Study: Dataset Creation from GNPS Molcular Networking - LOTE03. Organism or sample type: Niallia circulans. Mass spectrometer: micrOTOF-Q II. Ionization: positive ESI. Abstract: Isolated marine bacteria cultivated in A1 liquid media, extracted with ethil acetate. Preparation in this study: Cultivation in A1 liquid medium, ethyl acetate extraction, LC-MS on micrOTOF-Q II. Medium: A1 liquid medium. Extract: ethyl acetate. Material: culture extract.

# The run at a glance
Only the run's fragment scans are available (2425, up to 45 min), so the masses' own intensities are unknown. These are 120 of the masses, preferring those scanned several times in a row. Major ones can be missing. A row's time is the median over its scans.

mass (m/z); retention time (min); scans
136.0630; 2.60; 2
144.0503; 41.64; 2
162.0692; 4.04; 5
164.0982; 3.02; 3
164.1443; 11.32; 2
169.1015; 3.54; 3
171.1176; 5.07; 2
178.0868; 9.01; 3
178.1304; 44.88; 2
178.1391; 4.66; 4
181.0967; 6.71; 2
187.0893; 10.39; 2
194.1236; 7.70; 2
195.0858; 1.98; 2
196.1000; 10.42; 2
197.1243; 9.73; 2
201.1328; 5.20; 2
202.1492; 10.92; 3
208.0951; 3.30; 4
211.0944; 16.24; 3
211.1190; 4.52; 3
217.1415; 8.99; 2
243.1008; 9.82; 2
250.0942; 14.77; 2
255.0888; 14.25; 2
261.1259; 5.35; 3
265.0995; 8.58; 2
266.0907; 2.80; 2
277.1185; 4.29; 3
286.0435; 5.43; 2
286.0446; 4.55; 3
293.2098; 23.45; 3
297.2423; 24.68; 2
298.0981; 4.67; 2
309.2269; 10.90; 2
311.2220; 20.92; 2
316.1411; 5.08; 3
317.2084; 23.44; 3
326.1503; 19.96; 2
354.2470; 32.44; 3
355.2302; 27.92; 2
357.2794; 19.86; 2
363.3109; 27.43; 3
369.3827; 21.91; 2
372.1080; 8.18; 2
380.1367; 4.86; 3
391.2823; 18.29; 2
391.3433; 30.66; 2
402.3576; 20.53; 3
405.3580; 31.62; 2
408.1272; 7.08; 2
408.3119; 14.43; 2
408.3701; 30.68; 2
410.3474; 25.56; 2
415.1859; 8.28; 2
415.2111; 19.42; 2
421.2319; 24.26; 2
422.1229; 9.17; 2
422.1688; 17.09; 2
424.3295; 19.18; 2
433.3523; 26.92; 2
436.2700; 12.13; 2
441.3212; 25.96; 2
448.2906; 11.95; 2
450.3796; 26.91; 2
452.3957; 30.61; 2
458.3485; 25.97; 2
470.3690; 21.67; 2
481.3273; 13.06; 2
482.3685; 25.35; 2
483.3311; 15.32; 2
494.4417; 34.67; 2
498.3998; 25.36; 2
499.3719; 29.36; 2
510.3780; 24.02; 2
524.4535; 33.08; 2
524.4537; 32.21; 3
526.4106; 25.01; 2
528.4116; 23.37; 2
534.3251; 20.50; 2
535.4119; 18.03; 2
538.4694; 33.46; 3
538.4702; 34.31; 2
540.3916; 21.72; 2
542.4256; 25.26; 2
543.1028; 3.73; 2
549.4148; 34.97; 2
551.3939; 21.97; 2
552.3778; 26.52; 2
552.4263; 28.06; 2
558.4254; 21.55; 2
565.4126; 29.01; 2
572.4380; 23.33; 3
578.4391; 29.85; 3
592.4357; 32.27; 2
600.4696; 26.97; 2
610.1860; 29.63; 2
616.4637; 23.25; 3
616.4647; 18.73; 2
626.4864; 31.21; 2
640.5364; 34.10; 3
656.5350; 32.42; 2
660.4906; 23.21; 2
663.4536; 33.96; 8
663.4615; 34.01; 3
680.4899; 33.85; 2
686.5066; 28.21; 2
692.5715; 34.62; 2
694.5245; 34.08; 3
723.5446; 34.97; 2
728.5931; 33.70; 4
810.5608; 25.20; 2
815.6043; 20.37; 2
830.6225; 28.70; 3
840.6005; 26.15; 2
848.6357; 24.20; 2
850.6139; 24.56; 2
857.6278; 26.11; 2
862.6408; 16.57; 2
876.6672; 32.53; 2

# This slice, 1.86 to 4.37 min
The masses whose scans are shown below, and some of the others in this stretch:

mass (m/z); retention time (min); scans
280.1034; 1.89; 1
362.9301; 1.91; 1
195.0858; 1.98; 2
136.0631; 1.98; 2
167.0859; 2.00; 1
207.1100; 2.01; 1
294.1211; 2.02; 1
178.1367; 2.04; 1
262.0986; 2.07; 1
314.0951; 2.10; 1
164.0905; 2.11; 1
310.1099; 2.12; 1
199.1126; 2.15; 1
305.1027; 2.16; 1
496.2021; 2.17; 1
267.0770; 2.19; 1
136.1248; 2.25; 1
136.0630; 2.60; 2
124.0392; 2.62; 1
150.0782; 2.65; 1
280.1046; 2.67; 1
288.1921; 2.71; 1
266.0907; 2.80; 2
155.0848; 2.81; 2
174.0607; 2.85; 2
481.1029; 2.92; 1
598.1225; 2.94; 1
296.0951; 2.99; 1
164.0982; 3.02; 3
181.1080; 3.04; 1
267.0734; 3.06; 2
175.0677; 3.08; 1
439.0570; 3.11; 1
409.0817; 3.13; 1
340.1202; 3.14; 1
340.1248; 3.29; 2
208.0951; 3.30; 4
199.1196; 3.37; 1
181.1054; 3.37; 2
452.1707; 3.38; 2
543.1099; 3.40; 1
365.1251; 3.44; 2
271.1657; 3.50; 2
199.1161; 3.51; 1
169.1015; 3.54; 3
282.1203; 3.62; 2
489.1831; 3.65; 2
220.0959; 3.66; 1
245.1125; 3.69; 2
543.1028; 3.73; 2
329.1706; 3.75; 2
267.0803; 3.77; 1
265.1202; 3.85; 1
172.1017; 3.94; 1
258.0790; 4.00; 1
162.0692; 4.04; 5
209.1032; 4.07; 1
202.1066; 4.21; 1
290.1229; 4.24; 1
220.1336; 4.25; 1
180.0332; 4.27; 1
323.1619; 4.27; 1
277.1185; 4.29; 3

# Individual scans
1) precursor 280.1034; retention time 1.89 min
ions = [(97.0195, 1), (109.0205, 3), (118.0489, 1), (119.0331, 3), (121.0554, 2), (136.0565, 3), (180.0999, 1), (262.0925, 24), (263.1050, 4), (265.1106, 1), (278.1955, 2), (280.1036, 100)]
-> [M+H]+ of C11H13N5O4; best candidate, uncertain: CN1CCN(c2ccc([N+](=O)[O-])c3no[n+]([O-])c23)CC1.
Chance of each structure for C11H13N5O4 [M+H]+:
  CN1CCN(c2ccc([N+](=O)[O-])c3no[n+]([O-])c23)CC1: 60%
  something else: 40%
Fragment ions:
  119.0331: C4H7O4+
  262.0925: C11H12N5O3+ (H2O lost)
  280.1036: precursor

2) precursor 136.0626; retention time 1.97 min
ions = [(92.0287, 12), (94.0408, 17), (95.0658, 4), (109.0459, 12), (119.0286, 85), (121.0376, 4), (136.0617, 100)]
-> Best ion formula, uncertain: C5H6N5+.

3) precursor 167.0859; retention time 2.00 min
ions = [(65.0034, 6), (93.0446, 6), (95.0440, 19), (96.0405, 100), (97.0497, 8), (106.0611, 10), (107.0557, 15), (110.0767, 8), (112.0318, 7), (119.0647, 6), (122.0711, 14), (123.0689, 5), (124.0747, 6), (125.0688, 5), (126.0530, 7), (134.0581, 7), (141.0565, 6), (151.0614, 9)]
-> Not annotated.

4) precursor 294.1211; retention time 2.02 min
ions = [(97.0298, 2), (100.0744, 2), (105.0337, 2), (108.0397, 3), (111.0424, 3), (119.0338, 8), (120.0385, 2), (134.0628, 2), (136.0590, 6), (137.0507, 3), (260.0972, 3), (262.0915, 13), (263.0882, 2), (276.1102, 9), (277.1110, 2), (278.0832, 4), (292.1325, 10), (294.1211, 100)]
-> Mass differences fit H2O to 276.1102.

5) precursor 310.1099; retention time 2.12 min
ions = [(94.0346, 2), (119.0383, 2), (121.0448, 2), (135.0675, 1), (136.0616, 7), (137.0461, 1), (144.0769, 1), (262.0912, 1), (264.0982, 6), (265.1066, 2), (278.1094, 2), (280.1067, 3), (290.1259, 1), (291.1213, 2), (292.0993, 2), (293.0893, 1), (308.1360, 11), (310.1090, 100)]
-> Mass differences fit H2O to 292.0993.

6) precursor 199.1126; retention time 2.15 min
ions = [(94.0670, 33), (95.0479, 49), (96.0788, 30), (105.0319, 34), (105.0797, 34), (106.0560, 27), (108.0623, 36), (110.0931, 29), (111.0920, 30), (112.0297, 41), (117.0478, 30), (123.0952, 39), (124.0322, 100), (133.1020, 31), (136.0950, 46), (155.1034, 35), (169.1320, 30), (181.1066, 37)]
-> Fragments with one fitting formula: 133.1020 C10H13+.

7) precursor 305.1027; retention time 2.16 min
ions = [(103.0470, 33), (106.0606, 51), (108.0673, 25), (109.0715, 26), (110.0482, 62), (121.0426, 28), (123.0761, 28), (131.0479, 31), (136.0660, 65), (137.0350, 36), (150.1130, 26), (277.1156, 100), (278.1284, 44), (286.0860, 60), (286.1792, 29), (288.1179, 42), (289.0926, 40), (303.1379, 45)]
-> Fragments with one fitting formula: 150.1130 C6H16NO3+.

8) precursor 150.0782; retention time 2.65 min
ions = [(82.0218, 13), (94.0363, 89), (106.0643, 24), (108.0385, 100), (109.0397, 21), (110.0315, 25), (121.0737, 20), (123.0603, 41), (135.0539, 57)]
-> Ion formula C6H8N5+; adduct and structure open. Some main peaks are unassigned, so the spectrum may be mixed.

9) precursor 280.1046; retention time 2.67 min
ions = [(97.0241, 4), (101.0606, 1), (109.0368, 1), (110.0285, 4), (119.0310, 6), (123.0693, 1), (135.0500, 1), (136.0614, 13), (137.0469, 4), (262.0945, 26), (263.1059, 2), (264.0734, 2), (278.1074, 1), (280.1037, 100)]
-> Ion C11H14N5O4+, likely [M+H]+ of C11H13N5O4; structure open.
Chance of each structure for C11H13N5O4 [M+H]+:
  decoyinine, C=C1OC(CO)(n2cnc3c(N)ncnc32)C(O)C1O: 31%
  CC(=O)C1OC(n2cnc3c(N)ncnc32)C(O)C1O: 4%
  something else: 65%
Fragment ions:
  101.0606: C5H9O2+
  137.0469: C5H5N4O+
  262.0945: C11H12N5O3+ (H2O lost)
  264.0734: C10H10N5O4+ (CH4 lost)
  280.1037: precursor

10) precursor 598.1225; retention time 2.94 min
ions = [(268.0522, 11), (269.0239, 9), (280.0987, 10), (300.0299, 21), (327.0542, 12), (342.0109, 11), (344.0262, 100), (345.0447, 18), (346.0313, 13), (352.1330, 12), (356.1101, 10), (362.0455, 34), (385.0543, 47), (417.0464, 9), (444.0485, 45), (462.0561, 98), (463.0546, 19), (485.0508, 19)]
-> Ranked ion formulas (unconfirmed): C28H24NO14+ 0.11.

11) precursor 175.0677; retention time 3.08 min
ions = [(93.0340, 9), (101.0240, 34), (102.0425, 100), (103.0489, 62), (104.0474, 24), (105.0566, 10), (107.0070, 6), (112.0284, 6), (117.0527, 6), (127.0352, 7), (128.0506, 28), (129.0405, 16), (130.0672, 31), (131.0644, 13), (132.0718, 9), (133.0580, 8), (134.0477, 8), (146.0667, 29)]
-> No confident match or formula.

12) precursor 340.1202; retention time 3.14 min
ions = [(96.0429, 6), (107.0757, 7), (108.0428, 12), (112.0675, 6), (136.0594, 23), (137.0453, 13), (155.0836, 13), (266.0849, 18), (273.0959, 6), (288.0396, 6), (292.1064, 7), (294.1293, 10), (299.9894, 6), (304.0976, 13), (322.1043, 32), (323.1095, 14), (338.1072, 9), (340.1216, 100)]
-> Mass differences fit 2 H2O to 304.0976.

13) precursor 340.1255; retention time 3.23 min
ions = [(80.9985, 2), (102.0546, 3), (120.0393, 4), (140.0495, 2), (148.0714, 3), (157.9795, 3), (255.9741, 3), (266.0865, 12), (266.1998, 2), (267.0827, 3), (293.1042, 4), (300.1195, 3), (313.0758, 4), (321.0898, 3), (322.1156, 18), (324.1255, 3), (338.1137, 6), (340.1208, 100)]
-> Mass differences fit H2O to 322.1156. Fragments with one fitting formula: 102.0546 C4H8NO2+.

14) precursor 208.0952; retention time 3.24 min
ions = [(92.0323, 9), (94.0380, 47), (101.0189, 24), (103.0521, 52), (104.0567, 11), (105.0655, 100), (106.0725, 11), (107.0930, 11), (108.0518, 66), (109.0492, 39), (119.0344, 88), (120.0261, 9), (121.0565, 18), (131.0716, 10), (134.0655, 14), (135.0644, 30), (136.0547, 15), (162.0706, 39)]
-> Not annotated.

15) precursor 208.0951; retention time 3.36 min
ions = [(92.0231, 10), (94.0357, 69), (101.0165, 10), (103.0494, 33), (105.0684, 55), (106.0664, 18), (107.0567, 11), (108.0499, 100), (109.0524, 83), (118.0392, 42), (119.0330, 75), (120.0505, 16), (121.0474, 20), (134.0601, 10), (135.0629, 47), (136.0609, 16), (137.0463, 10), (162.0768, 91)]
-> Unknown.

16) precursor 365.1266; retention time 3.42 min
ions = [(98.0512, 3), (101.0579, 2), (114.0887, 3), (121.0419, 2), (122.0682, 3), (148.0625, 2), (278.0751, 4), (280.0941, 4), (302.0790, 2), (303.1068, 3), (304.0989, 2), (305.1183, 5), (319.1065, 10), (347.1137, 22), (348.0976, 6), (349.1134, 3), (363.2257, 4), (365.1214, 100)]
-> Ranked ion formulas (unconfirmed): C19H17N4O4+ 0.18.

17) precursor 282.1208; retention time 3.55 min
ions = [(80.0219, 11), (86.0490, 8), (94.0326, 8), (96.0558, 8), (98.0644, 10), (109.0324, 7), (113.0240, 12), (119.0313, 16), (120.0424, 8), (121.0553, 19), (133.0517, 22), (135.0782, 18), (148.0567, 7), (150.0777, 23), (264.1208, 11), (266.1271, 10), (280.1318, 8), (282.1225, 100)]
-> Best ion formula, uncertain: C11H16N5O4+. A better scan would help confirm this.

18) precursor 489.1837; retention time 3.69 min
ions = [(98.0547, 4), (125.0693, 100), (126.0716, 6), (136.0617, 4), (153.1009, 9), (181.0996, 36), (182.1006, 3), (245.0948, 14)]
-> Best ion formula, uncertain: C20H33N4O6S2+.

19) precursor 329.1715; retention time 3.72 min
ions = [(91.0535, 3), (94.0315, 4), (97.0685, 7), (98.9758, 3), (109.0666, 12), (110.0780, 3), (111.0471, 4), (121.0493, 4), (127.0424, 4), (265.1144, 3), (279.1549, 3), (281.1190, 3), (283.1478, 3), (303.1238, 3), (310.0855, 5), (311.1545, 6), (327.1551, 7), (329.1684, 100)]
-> No confident match or formula.

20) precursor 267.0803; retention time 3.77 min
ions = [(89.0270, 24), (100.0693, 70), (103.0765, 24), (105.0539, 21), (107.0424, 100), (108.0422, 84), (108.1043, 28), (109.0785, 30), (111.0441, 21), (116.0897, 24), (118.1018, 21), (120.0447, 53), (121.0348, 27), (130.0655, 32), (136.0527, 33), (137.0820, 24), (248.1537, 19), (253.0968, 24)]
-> Fragments with one fitting formula: 130.0655 C9H8N+, 105.0539 C4H9O3+, 103.0765 C5H11O2+. Possible markers: 130.0655 (indole methylene).

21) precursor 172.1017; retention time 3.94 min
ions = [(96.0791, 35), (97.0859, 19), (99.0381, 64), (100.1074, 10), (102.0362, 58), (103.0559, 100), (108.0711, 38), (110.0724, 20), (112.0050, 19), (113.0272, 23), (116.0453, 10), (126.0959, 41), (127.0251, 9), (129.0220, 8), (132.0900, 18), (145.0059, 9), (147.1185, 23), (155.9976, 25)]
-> Mass differences fit CH2O2 to 126.0959, C3H9N to 113.0272.

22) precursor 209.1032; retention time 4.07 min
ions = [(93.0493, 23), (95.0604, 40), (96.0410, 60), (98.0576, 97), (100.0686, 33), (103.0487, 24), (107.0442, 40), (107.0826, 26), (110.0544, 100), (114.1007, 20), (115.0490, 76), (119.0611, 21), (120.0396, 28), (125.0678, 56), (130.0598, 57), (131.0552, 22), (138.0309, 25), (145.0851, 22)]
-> Mass differences fit C6H6 to 131.0552. Fragments with one fitting formula: 95.0604 C5H7N2+.

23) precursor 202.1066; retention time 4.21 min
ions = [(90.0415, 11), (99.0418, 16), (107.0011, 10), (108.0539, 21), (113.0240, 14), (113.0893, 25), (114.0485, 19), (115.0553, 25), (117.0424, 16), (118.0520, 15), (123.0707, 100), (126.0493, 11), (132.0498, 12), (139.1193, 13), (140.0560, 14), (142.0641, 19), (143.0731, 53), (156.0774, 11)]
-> Fragments with one fitting formula: 113.0240 C5H5O3+.

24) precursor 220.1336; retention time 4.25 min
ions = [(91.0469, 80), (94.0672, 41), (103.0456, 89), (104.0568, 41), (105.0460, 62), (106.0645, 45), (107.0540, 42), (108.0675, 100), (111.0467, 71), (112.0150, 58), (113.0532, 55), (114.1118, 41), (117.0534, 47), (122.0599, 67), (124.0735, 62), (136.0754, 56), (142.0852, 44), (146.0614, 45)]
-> Best ion formula, uncertain: C13H18NO2+. Some main peaks are unassigned, so the spectrum may be mixed.

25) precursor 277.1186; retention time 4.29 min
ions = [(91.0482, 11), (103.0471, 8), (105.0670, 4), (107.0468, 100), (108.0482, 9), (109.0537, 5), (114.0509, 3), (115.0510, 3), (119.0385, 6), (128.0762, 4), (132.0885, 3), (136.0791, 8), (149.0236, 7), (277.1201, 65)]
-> Ion formula C14H17N2O4+; adduct and structure open. A better scan would help confirm this. Some main peaks are unassigned, so the spectrum may be mixed.

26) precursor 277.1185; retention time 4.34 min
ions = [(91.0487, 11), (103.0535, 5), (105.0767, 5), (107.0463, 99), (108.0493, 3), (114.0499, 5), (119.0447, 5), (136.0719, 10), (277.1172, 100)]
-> Tentatively cyclo(3-Hydroxy-Pro-Tyr), O=C1NC(Cc2ccc(O)cc2)C(=O)N2CC(O)CC12 or a related isomer (C14H16N2O4, [M+H]+). Likely class: Carboxylic acids and derivatives.
Chance of each structure for C14H16N2O4 [M+H]+:
  cyclo(3-Hydroxy-Pro-Tyr), O=C1NC(Cc2ccc(O)cc2)C(=O)N2CC(O)CC12: 43%
  something else: 57%
Fragment ions:
  103.0535: C8H7+
  107.0463: C2H7N2O3+
  119.0447: C3H7N2O3+
  277.1172: precursor

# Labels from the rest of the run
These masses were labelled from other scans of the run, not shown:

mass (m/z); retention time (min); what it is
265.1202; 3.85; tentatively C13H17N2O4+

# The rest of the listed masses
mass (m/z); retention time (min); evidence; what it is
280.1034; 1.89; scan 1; tentatively CN1CCN(c2ccc([N+](=O)[O-])c3no[n+]([O-])c23)CC1, C11H13N5O4 [M+H]+
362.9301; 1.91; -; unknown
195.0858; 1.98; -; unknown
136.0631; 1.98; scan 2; tentatively C5H6N5+
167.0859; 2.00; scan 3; unknown
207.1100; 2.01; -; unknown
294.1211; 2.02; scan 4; unknown
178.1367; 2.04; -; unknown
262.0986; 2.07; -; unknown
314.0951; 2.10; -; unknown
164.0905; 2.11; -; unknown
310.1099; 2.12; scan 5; unknown
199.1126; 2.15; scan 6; unknown
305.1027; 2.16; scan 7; unknown
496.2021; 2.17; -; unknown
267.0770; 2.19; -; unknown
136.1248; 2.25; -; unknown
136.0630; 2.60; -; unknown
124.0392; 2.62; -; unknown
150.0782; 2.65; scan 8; probably C6H8N5+ (the spectrum may be mixed)
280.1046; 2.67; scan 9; probably C11H13N5O4 [M+H]+
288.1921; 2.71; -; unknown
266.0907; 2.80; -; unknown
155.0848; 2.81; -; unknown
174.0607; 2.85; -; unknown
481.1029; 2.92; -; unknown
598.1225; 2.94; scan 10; unknown
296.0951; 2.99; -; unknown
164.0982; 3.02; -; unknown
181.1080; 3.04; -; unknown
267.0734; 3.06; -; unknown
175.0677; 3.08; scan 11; unknown
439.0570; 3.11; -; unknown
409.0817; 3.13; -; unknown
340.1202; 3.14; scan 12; unknown
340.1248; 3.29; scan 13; unknown
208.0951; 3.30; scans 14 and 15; unknown
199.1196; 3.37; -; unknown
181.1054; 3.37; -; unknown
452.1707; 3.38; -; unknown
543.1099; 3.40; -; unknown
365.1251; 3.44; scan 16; unknown
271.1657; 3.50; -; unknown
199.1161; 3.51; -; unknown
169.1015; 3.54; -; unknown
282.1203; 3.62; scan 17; tentatively C11H16N5O4+
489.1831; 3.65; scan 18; tentatively C20H33N4O6S2+
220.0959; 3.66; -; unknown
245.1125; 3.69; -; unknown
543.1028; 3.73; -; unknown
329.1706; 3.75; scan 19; unknown
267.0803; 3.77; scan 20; unknown
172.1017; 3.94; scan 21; unknown
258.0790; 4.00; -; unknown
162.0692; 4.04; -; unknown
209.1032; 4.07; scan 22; unknown
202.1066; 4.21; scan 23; unknown
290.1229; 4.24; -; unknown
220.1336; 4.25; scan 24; tentatively C13H18NO2+ (the spectrum may be mixed)
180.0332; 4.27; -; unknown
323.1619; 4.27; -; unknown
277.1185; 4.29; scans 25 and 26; tentatively cyclo(3-Hydroxy-Pro-Tyr) or an isomer, C14H16N2O4 [M+H]+